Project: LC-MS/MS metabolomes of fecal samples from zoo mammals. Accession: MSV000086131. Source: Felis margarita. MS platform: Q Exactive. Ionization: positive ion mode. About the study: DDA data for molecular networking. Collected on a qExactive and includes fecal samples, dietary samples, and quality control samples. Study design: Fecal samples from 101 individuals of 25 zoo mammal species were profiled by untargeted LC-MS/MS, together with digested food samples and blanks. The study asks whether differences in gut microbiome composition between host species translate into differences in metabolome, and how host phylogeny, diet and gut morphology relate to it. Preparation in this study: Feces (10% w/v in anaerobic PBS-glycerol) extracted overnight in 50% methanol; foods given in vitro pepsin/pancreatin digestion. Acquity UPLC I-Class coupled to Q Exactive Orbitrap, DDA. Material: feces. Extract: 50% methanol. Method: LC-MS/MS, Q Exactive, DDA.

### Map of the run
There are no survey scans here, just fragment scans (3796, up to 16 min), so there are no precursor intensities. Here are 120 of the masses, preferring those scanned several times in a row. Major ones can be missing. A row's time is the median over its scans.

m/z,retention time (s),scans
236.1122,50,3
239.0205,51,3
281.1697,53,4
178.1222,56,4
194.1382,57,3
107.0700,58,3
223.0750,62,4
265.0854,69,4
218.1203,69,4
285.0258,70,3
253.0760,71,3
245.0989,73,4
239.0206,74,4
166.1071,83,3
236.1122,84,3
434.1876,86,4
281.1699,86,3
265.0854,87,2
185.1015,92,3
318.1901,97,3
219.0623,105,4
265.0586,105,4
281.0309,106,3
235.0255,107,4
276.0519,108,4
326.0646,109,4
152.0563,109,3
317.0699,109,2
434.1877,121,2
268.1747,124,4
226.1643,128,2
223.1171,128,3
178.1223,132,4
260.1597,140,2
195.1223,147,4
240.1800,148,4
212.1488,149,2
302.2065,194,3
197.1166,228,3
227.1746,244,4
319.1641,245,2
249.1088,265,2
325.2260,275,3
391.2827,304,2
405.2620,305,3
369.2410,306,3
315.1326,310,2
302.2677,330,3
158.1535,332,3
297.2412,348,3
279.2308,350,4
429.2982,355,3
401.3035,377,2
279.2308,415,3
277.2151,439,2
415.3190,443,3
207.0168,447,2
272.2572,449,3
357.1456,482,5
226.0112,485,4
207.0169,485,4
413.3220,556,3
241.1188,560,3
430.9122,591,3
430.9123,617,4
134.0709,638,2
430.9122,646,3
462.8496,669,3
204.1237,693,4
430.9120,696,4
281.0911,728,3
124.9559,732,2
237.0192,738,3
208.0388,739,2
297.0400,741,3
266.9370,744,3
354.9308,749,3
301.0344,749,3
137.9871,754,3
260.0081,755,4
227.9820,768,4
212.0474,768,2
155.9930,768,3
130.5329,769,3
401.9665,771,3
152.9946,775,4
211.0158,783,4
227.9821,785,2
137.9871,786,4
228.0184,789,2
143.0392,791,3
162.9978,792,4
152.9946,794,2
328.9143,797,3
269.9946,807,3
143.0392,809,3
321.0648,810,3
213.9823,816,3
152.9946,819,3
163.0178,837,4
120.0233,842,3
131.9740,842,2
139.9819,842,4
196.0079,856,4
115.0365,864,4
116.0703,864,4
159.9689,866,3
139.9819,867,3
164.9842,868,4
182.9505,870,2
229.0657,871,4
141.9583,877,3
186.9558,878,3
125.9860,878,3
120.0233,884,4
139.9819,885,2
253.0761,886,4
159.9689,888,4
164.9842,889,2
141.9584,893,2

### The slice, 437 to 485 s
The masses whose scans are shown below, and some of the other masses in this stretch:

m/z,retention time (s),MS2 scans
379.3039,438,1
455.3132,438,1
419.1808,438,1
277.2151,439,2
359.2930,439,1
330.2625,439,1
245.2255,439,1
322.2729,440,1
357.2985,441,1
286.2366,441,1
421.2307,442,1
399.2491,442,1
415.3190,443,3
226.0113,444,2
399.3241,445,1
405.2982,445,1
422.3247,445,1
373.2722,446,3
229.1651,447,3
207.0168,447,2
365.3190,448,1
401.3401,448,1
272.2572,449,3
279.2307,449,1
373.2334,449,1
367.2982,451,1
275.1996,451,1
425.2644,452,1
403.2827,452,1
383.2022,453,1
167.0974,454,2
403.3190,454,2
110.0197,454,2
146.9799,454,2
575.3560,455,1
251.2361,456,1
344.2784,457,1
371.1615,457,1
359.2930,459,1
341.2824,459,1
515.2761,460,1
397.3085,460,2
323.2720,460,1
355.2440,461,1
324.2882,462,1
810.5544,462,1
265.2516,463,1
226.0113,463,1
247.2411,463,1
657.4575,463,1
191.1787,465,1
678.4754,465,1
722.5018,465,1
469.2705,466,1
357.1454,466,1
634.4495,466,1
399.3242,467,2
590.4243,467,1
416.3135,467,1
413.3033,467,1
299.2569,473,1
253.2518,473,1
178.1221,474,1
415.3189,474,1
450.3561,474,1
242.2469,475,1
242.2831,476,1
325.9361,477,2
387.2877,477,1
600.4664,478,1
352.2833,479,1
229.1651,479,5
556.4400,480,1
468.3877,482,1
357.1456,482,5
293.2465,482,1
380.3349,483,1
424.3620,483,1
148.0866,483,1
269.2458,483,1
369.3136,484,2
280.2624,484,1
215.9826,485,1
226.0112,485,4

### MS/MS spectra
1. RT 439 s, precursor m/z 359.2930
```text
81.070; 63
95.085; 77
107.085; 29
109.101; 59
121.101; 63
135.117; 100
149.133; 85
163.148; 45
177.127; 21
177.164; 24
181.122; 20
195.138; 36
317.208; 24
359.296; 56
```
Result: C24H40O3, seen as [M+H-H2O]+. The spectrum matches Lithocholic acid, CC(CCC(=O)O)C1CCC2C3CCC4CC(O)CCC4(C)C3CCC12C (MSI level 2). Compound class: Lipids and lipid-like molecules > Steroids and steroid derivatives.
Peaks: 359.296: precursor; 195.138: C12H19O2+; 181.122: C11H17O2+; 177.164: C13H21+; 177.127: C12H17O+; 163.148: C12H19+; 149.133: C11H17+; 135.117: C10H15+; 121.101: C9H13+; 109.101: C8H13+; 107.085: C8H11+; 95.085: C7H11+; 81.070: C6H9+

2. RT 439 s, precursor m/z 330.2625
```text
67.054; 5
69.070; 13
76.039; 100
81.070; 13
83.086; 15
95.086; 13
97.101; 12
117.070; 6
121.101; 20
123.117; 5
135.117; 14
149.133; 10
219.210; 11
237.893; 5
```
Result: Formula C18H35NO4, ion [M+H]+. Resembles 3-hydroxyhexadecanoyl glycine (CCCCCCCCCCCCCC(O)CC(=O)NCC(=O)O) but not peak for peak; possibly an isomer. Chain, branch and double-bond positions are not determined. Belongs to Carboxylic acids and derivatives.
Peaks: 219.210: C16H27+; 149.133: C11H17+; 135.117: C10H15+; 123.117: C9H15+; 121.101: C9H13+; 97.101: C7H13+; 95.086: C7H11+; 83.086: C6H11+; 81.070: C6H9+; 76.039: C2H6NO2+; 69.070: C5H9+; 67.054: C5H7+

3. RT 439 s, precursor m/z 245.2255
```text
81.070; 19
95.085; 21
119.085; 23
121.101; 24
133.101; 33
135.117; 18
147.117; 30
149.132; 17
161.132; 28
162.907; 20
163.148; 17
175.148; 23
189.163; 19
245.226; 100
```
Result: Composition C18H29+; not identified further.
Peaks: 245.226: precursor; 189.163: C14H21+ (loss of C4H8); 175.148: C13H19+ (loss of C5H10); 163.148: C12H19+ (loss of C6H10); 161.132: C12H17+ (loss of C6H12); 149.132: C11H17+ (loss of C7H12); 147.117: C11H15+ (loss of C7H14); 135.117: C10H15+; 133.101: C10H13+; 121.101: C9H13+; 119.085: C9H11+; 95.085: C7H11+; 81.070: C6H9+

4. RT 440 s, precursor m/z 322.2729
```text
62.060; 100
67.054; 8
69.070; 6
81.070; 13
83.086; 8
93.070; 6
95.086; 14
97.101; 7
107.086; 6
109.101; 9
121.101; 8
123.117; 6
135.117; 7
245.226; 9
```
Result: A weak lead: NAE 18:3, C20H35NO2, [M+H]+.
Peaks: 245.226: C18H29+ (loss of C2H7NO2); 135.117: C10H15+; 123.117: C9H15+; 121.101: C9H13+; 109.101: C8H13+; 107.086: C8H11+; 97.101: C7H13+; 95.086: C7H11+; 93.070: C7H9+; 83.086: C6H11+; 81.070: C6H9+; 69.070: C5H9+; 67.054: C5H7+; 62.060: C2H8NO+

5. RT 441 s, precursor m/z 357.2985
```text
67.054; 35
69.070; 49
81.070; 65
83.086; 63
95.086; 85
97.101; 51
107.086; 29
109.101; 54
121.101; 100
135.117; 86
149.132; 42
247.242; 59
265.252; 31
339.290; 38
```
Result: A weak lead: MG 18:1, C21H40O4, [M+H]+.
Peaks: 339.290: C21H39O3+ (loss of H2O); 265.252: C18H33O+ (loss of C3H8O3); 247.242: C18H31+; 149.132: C11H17+; 135.117: C10H15+; 121.101: C9H13+; 109.101: C8H13+; 107.086: C8H11+; 97.101: C7H13+; 95.086: C7H11+; 83.086: C6H11+; 81.070: C6H9+; 69.070: C5H9+; 67.054: C5H7+

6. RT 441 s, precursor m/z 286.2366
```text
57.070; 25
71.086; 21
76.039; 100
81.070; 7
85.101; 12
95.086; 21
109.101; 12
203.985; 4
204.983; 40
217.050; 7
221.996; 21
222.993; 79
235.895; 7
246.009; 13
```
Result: Tentatively Gly-C14:0, CCCCCCCCCCCCCC(=O)NCC(=O)O or a related isomer (C16H31NO3, [M+H]+). Class: Carboxylic acids and derivatives.
Peaks: 109.101: C8H13+; 95.086: C7H11+; 85.101: C6H13+; 81.070: C6H9+; 76.039: C2H6NO2+; 71.086: C5H11+; 57.070: C4H9+

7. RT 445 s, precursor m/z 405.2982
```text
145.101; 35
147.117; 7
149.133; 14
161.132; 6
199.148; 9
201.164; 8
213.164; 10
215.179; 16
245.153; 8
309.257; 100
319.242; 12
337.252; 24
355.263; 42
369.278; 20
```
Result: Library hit: methyl (3alpha)-3-hydroxy-12-oxocholan-24-oate; C25H40O4; [M+H]+; COC(=O)CCC(C)C1CCC2C3CCC4CC(O)CCC4(C)C3CC(=O)C12C. Isomers are not excluded. Belongs to Lipids and lipid-like molecules > Steroids and steroid derivatives.
Peaks: 369.278: C25H37O2+ (loss of 2 H2O); 355.263: C24H35O2+; 337.252: C24H33O+; 319.242: C24H31+; 309.257: C23H33+; 245.153: C16H21O2+; 215.179: C16H23+; 213.164: C16H21+; 201.164: C15H21+; 199.148: C15H19+; 161.132: C12H17+; 149.133: C11H17+; 147.117: C11H15+; 145.101: C11H13+

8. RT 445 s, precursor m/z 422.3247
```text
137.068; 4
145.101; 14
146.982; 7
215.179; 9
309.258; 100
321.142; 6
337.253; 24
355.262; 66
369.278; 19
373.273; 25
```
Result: Comes out with scan 7, and the two masses fit one molecule, C25H40O4, as [M+H]+ there and [M+NH4]+ here. So this ion is probably C25H44NO4+.
Peaks: 373.273: C24H37O3+; 369.278: C25H37O2+ (loss of 2 H2O + NH3); 355.262: C24H35O2+; 337.253: C24H33O+; 309.258: C23H33+; 215.179: C16H23+; 145.101: C11H13+

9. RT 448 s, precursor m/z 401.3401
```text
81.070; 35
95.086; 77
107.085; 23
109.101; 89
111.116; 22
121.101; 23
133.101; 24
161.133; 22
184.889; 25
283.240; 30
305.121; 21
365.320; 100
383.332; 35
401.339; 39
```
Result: Composition C27H45O2+; not identified further. Class: Steroids and steroid derivatives.
Peaks: 401.339: precursor; 365.320: C27H41+ (loss of 2 H2O); 161.133: C12H17+; 133.101: C10H13+; 121.101: C9H13+; 111.116: C8H15+; 109.101: C8H13+; 107.085: C8H11+; 95.086: C7H11+; 81.070: C6H9+

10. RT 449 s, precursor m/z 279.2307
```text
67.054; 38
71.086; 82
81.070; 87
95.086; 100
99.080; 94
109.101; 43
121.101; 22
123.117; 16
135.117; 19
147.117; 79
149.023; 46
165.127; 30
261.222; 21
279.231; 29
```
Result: Composition C18H31O2+; not identified further. Class: Fatty Acyls.
Peaks: 279.231: precursor; 261.222: C18H29O+ (loss of H2O); 165.127: C11H17O+; 147.117: C11H15+; 135.117: C10H15+; 123.117: C9H15+; 121.101: C9H13+; 109.101: C8H13+; 99.080: C6H11O+; 95.086: C7H11+; 81.070: C6H9+; 71.086: C5H11+; 67.054: C5H7+

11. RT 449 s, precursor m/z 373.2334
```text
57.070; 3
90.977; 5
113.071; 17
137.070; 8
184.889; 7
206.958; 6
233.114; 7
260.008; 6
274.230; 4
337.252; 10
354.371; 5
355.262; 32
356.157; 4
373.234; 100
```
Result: Best ion formula, uncertain: C21H34NaO4+. This ion alone may not settle the call.

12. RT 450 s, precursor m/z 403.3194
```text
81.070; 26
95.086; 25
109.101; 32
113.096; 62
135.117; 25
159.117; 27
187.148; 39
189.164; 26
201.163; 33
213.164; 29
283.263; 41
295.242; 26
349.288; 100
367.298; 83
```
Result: Composition C26H43O3+; not identified further. Class: Steroids and steroid derivatives.
Ranked candidates for C26H44O4 [M+H-H2O]+: CCC(=O)CCC(C)C1CCC2C3C(O)CC4CC(O)CCC4(C)C3CC(O)C12C 0.11; not listed 0.89
Peaks: 367.298: C26H39O+ (loss of 2 H2O); 349.288: C26H37+ (loss of 3 H2O); 283.263: C18H35O2+; 213.164: C16H21+; 201.163: C15H21+; 189.164: C14H21+; 187.148: C14H19+; 159.117: C12H15+; 135.117: C10H15+; 113.096: C7H13O+; 109.101: C8H13+; 95.086: C7H11+; 81.070: C6H9+

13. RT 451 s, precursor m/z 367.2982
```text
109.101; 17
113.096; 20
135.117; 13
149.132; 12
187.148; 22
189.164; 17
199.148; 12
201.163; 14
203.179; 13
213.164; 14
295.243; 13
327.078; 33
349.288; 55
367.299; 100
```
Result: Composition C26H39O+; not identified further. Class: Steroids and steroid derivatives.
Peaks: 367.299: precursor; 349.288: C26H37+ (loss of H2O); 295.243: C22H31+ (loss of C4H8O); 213.164: C16H21+; 203.179: C15H23+; 201.163: C15H21+; 199.148: C15H19+; 189.164: C14H21+; 187.148: C14H19+; 149.132: C11H17+; 135.117: C10H15+; 113.096: C7H13O+; 109.101: C8H13+

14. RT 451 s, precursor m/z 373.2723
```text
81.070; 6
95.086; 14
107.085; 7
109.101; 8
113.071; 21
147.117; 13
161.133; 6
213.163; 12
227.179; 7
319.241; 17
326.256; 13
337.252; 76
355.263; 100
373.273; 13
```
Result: Composition C24H37O3+; not identified further. Class: Steroids and steroid derivatives.
Peaks: 373.273: precursor; 355.263: C24H35O2+ (loss of H2O); 337.252: C24H33O+ (loss of 2 H2O); 319.241: C24H31+ (loss of 3 H2O); 227.179: C17H23+; 213.163: C16H21+; 161.133: C12H17+; 147.117: C11H15+; 109.101: C8H13+; 107.085: C8H11+; 95.086: C7H11+; 81.070: C6H9+

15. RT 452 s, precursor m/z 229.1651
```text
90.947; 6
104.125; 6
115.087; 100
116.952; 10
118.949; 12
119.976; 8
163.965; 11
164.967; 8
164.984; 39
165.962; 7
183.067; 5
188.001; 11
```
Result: Composition C10H21N4O2+; not identified further.
Peaks: 115.087: C5H11N2O+

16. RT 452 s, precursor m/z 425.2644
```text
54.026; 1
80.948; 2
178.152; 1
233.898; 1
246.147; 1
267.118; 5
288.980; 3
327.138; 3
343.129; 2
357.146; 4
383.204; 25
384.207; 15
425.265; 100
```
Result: Composition C25H38NaO4+; not identified further. This ion alone may not settle the call.

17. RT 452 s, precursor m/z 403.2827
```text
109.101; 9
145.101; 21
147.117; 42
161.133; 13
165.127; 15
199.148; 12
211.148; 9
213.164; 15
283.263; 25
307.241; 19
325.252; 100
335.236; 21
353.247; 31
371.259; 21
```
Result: Composition C25H39O4+; not identified further. Class: Steroids and steroid derivatives.
Peaks: 371.259: C24H35O3+ (loss of CH4O); 353.247: C24H33O2+; 335.236: C24H31O+; 325.252: C23H33O+ (loss of C2H6O3); 307.241: C23H31+; 283.263: C18H35O2+; 213.164: C16H21+; 211.148: C16H19+; 199.148: C15H19+; 165.127: C11H17O+; 161.133: C12H17+; 147.117: C11H15+; 145.101: C11H13+; 109.101: C8H13+

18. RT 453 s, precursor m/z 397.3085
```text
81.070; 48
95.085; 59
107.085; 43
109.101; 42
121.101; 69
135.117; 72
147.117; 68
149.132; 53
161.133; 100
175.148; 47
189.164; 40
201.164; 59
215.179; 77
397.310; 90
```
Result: Composition C27H41O2+; not identified further. Class: Steroids and steroid derivatives.
Peaks: 397.310: precursor; 215.179: C16H23+; 201.164: C15H21+; 189.164: C14H21+; 175.148: C13H19+; 161.133: C12H17+; 149.132: C11H17+; 147.117: C11H15+; 135.117: C10H15+; 121.101: C9H13+; 109.101: C8H13+; 107.085: C8H11+; 95.085: C7H11+; 81.070: C6H9+

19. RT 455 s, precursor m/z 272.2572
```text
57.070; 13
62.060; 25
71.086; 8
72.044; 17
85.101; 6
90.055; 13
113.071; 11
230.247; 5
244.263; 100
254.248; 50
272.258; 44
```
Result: Likely formula C16H33NO2 ([M+H]+, ion C16H34NO2+).
Peaks: 272.258: precursor; 254.248: C16H32NO+ (loss of H2O); 244.263: C15H34NO+ (loss of CO); 230.247: C14H32NO+ (loss of C2H2O); 90.055: C3H8NO2+; 85.101: C6H13+; 72.044: C3H6NO+; 71.086: C5H11+; 62.060: C2H8NO+; 57.070: C4H9+

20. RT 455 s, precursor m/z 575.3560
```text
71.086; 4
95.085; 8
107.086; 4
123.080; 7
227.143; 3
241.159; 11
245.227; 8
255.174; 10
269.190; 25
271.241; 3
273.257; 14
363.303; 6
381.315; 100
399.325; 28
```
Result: Losses from the precursor: C6H8O6 to 399.325. By mass alone: 123.080 C8H11O+, 95.085 C7H11+. No formula scored well. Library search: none.

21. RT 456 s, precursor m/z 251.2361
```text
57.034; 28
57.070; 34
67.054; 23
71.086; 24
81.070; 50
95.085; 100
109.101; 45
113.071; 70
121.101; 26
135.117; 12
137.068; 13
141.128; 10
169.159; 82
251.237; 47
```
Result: Likely formula C17H30O ([M+H]+, ion C17H31O+). Class: Organooxygen compounds.
Ranked candidates for C17H30O [M+H]+: CCCCCCCCC(=O)C=CC1CCCCC1 (in silico) 0.11; not listed 0.89
Peaks: 251.237: precursor; 169.159: C11H21O+ (loss of C6H10); 141.128: C9H17O+; 135.117: C10H15+; 121.101: C9H13+; 109.101: C8H13+; 95.085: C7H11+; 81.070: C6H9+; 71.086: C5H11+; 67.054: C5H7+; 57.070: C4H9+; 57.034: C3H5O+

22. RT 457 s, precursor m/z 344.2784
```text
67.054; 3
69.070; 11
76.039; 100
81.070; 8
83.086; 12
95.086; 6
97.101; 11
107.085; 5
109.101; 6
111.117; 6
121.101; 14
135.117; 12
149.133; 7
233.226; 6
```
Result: Composition C19H38NO4+; not identified further. Class: Carboxylic acids and derivatives.
Peaks: 233.226: C17H29+; 149.133: C11H17+; 135.117: C10H15+; 121.101: C9H13+; 111.117: C8H15+; 109.101: C8H13+; 107.085: C8H11+; 97.101: C7H13+; 95.086: C7H11+; 83.086: C6H11+; 81.070: C6H9+; 76.039: C2H6NO2+; 69.070: C5H9+

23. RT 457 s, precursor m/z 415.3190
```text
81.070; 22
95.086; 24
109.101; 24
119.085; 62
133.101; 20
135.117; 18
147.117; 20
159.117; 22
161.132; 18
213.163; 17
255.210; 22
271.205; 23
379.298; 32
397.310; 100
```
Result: Composition C27H43O3+; not identified further. Class: Steroids and steroid derivatives.
Peaks: 397.310: C27H41O2+ (loss of H2O); 379.298: C27H39O+ (loss of 2 H2O); 271.205: C19H27O+; 255.210: C19H27+; 213.163: C16H21+; 161.132: C12H17+; 159.117: C12H15+; 147.117: C11H15+; 135.117: C10H15+; 133.101: C10H13+; 119.085: C9H11+; 109.101: C8H13+; 95.086: C7H11+; 81.070: C6H9+

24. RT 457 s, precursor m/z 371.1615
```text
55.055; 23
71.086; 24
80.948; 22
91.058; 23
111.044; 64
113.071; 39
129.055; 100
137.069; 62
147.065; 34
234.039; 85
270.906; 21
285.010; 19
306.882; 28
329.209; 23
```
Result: By mass alone: 147.065 C6H11O4+, 129.055 C6H9O3+, 113.071 C5H9N2O+, 111.044 C6H7O2+, 71.086 C5H11+, 55.055 C4H7+. No formula scored well. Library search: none.

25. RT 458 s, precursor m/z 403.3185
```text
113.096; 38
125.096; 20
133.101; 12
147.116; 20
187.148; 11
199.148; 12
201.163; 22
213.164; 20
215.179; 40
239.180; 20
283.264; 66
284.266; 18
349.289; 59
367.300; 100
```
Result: Composition C26H43O3+; not identified further. Class: Steroids and steroid derivatives.
Ranked candidates for C26H44O4 [M+H-H2O]+: CCC(=O)CCC(C)C1CCC2C3C(O)CC4CC(O)CCC4(C)C3CC(O)C12C 0.11; not listed 0.89
Peaks: 367.300: C26H39O+ (loss of 2 H2O); 349.289: C26H37+ (loss of 3 H2O); 283.264: C18H35O2+; 215.179: C16H23+; 213.164: C16H21+; 201.163: C15H21+; 199.148: C15H19+; 187.148: C14H19+; 147.116: C11H15+; 133.101: C10H13+; 125.096: C8H13O+; 113.096: C7H13O+

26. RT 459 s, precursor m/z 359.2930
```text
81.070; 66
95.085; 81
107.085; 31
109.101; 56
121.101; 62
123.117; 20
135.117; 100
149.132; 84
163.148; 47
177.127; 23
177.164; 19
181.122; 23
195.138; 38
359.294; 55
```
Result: Level 2: Lithocholic acid | C24H40O3 | [M+H-H2O]+ | CC(CCC(=O)O)C1CCC2C3CCC4CC(O)CCC4(C)C3CCC12C Stereochemistry is not determined. Class: Steroids and steroid derivatives.
Peaks: 359.294: precursor; 195.138: C12H19O2+; 181.122: C11H17O2+; 177.164: C13H21+; 177.127: C12H17O+; 163.148: C12H19+; 149.132: C11H17+; 135.117: C10H15+; 123.117: C9H15+; 121.101: C9H13+; 109.101: C8H13+; 107.085: C8H11+; 95.085: C7H11+; 81.070: C6H9+

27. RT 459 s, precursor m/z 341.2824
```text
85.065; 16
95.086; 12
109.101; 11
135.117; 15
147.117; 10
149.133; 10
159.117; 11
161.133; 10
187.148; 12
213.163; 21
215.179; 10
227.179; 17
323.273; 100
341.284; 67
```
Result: Composition C24H37O+; not identified further. Class: Steroids and steroid derivatives.
Ranked candidates: CC(CCC=O)C1CCC2C3CCC4CC(O)CCC4(C)C3=CCC12C as [M+H-H2O]+ 0.04; CC(=O)CCCC1CCC2C3CC=C4CC(O)CCC4(C)C3CCC12C as [M+H-H2O]+ 0.03; Lithocholic acid, CC(CCC(=O)O)C1CCC2C3CCC4CC(O)CCC4(C)C3CCC12C as [M+H-2H2O]+ 0.03; not listed 0.90
Peaks: 341.284: precursor; 323.273: C24H35+ (loss of H2O); 227.179: C17H23+; 215.179: C16H23+; 213.163: C16H21+; 187.148: C14H19+; 161.133: C12H17+; 159.117: C12H15+; 149.133: C11H17+; 147.117: C11H15+; 135.117: C10H15+; 109.101: C8H13+; 95.086: C7H11+; 85.065: C5H9O+

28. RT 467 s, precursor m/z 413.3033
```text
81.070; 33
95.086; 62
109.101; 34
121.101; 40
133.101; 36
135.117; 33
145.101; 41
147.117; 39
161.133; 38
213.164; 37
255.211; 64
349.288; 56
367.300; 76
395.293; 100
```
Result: Composition C27H41O3+; not identified further. Class: Steroids and steroid derivatives.
Peaks: 395.293: C27H39O2+ (loss of H2O); 367.300: C26H39O+ (loss of CH2O2); 349.288: C26H37+ (loss of CH2O2 + H2O); 255.211: C19H27+; 213.164: C16H21+; 161.133: C12H17+; 147.117: C11H15+; 145.101: C11H13+; 135.117: C10H15+; 133.101: C10H13+; 121.101: C9H13+; 109.101: C8H13+; 95.086: C7H11+; 81.070: C6H9+

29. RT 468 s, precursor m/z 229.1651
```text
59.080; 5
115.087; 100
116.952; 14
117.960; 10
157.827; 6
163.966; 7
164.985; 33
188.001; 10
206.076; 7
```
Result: Composition C10H21N4O2+; not identified further.
Peaks: 115.087: C5H11N2O+

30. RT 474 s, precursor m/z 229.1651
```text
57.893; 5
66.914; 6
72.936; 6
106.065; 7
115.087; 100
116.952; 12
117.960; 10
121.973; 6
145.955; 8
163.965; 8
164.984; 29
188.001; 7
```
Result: Composition C10H21N4O2+; not identified further.
Peaks: 115.087: C5H11N2O+; 106.065: C7H8N+

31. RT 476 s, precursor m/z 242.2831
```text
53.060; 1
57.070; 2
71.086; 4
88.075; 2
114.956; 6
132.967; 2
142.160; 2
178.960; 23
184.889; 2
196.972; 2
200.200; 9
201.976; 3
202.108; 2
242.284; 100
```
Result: By mass alone: 142.160 C9H20N+, 71.086 C5H11+, 57.070 C4H9+. No formula scored well. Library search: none.

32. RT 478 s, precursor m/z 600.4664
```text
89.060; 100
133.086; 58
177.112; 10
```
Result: [M+NH4]+ of C30H62O10; probably Polidocanol, CCCCCCCCCCCCOCCOCCOCCOCCOCCOCCOCCOCCOCCO or a near isomer. Class: Organooxygen compounds.
Peaks: 177.112: C8H17O4+; 133.086: C6H13O3+; 89.060: C4H9O2+

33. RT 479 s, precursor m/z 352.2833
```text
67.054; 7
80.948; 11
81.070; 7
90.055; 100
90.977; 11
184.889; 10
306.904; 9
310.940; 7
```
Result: A weak lead: FA 18:2 amide of alanine, C21H37NO3, [M+H]+.
Peaks: 90.055: C3H8NO2+; 81.070: C6H9+; 67.054: C5H7+

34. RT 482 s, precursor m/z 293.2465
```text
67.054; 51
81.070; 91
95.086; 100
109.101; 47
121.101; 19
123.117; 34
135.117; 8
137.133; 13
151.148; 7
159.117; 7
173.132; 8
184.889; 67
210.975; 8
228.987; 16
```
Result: A weak lead: FA 18:3 methyl ester, C19H32O2, [M+H]+.
Peaks: 159.117: C12H15+; 151.148: C11H19+; 137.133: C10H17+; 135.117: C10H15+; 123.117: C9H15+; 121.101: C9H13+; 109.101: C8H13+; 95.086: C7H11+; 81.070: C6H9+; 67.054: C5H7+

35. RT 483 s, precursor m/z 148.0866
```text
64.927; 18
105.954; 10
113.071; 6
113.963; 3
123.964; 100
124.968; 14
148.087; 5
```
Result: Best ion formula, uncertain: C8H10N3+. This ion alone may not settle the call. Much of the strong signal is not assigned to this ion.

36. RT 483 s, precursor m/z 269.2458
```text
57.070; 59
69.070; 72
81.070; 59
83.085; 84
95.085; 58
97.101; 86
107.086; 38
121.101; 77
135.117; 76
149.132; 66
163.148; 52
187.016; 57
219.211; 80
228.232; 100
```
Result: Composition C17H33O2+; not identified further. Class: Fatty Acyls.
Ranked candidates for C17H34O3 [M+H-H2O]+: methyl 7-hydroxyhexadecanoate, CCCCCCCCCC(O)CCCCCC(=O)OC 0.07; methyl 10-hydroxyhexadecanoate, CCCCCCC(O)CCCCCCCCC(=O)OC 0.07; methyl 8-hydroxyhexadecanoate, CCCCCCCCC(O)CCCCCCC(=O)OC 0.06; methyl 6-hydroxyhexadecanoate, CCCCCCCCCCC(O)CCCCC(=O)OC 0.05; methyl 9-hydroxyhexadecanoate, CCCCCCCC(O)CCCCCCCC(=O)OC 0.03; not listed 0.72
Peaks: 219.211: C16H27+; 135.117: C10H15+; 121.101: C9H13+; 107.086: C8H11+; 97.101: C7H13+; 95.085: C7H11+; 83.085: C6H11+; 81.070: C6H9+; 69.070: C5H9+; 57.070: C4H9+

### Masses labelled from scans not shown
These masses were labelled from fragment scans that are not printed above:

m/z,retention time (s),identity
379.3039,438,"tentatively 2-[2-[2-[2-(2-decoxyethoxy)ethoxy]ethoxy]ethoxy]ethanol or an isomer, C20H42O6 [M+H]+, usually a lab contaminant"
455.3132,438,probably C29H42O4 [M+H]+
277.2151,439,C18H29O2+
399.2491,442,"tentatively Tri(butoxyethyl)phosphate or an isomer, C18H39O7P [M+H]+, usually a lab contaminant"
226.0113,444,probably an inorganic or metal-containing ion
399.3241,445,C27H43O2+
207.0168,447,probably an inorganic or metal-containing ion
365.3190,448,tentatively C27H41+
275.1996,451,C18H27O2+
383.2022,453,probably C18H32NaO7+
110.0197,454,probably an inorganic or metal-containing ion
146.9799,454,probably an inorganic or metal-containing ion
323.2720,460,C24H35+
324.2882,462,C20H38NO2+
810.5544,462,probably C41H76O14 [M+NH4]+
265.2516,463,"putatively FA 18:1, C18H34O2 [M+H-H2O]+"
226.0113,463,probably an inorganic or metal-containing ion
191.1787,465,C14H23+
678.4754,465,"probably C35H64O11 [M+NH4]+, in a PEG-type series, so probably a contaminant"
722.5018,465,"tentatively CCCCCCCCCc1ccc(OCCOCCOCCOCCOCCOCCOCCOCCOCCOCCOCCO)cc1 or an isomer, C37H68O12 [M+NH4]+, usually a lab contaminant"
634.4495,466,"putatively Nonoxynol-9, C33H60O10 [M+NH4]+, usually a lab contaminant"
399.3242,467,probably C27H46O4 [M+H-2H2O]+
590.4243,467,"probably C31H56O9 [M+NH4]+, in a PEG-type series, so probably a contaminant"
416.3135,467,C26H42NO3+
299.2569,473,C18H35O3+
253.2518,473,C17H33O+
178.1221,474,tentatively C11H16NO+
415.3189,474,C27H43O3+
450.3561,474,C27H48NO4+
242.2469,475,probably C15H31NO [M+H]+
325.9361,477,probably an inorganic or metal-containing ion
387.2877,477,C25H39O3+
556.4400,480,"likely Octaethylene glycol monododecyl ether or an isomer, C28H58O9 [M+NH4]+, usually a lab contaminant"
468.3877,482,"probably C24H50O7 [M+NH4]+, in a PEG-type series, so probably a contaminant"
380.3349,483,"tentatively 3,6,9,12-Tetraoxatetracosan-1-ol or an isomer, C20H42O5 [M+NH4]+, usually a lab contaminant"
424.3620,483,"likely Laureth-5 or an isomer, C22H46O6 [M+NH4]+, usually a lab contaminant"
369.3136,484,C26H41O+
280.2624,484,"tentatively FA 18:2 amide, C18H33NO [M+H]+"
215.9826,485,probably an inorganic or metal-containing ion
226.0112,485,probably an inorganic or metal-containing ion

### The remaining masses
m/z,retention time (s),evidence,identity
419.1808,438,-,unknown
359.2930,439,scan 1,"putatively Lithocholic acid, C24H40O3 [M+H-H2O]+"
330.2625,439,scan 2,"tentatively 3-hydroxyhexadecanoyl glycine or an isomer, C18H35NO4 [M+H]+"
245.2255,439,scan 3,C18H29+
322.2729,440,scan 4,"tentatively NAE 18:3, C20H35NO2 [M+H]+"
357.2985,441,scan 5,"tentatively MG 18:1, C21H40O4 [M+H]+"
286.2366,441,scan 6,"tentatively Gly-C14:0 or an isomer, C16H31NO3 [M+H]+"
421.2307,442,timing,"probably [M+Na]+ of the molecule that gives 399.2491 (tentatively Tri(butoxyethyl)phosphate or an isomer), usually a lab contaminant"
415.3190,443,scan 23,C27H43O3+
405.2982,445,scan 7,"putatively methyl (3alpha)-3-hydroxy-12-oxocholan-24-oate, C25H40O4 [M+H]+"
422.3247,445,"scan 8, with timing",probably [M+NH4]+ of the molecule that gives 405.2982 (C25H40O4)
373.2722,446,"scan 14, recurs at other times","C24H37O3+ (perhaps background, or a peak's tail)"
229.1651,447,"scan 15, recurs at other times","C10H21N4O2+ (perhaps background, or a peak's tail)"
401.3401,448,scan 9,C27H45O2+
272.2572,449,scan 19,probably C16H33NO2 [M+H]+
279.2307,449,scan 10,C18H31O2+
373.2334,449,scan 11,tentatively C21H34NaO4+
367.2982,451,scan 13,C26H39O+
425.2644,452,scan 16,probably C25H38NaO4+
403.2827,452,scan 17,C25H39O4+
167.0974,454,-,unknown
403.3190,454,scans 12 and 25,C26H43O3+
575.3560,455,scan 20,unknown
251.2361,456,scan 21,probably C17H30O [M+H]+
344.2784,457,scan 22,C19H38NO4+
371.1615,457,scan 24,unknown
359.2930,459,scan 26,"putatively Lithocholic acid, C24H40O3 [M+H-H2O]+"
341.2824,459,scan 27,C24H37O+
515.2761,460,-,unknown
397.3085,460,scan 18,C27H41O2+
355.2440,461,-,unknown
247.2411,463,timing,probably [M+H-2H2O]+ of the molecule that gives 265.2516 (putatively FA 18:1)
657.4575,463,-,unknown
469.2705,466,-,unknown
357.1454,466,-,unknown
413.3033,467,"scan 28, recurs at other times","C27H41O3+ (perhaps background, or a peak's tail)"
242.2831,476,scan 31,unknown
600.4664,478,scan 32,"likely Polidocanol or an isomer, C30H62O10 [M+NH4]+, usually a lab contaminant"
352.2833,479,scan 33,"tentatively FA 18:2 amide of alanine, C21H37NO3 [M+H]+"
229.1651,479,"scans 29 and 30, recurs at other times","C10H21N4O2+ (perhaps background, or a peak's tail)"
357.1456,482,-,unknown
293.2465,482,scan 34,"tentatively FA 18:3 methyl ester, C19H32O2 [M+H]+"
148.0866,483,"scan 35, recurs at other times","tentatively C8H10N3+ (the spectrum may be mixed) (perhaps background, or a peak's tail)"
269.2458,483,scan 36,C17H33O2+

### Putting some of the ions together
- At 442 s, 2 masses probably come from one molecule, tentatively Tri(butoxyethyl)phosphate or an isomer (C18H39O7P), usually a lab contaminant: 399.2491 [M+H]+ and 421.2307 [M+Na]+.
- At 445 s, 2 masses probably come from one molecule, putatively methyl (3alpha)-3-hydroxy-12-oxocholan-24-oate (C25H40O4): 405.2982 [M+H]+ and 422.3247 [M+NH4]+.
- At 463 s, 2 masses probably come from one molecule, putatively FA 18:1 (C18H34O2): 265.2516 [M+H-H2O]+ and 247.2411 [M+H-2H2O]+.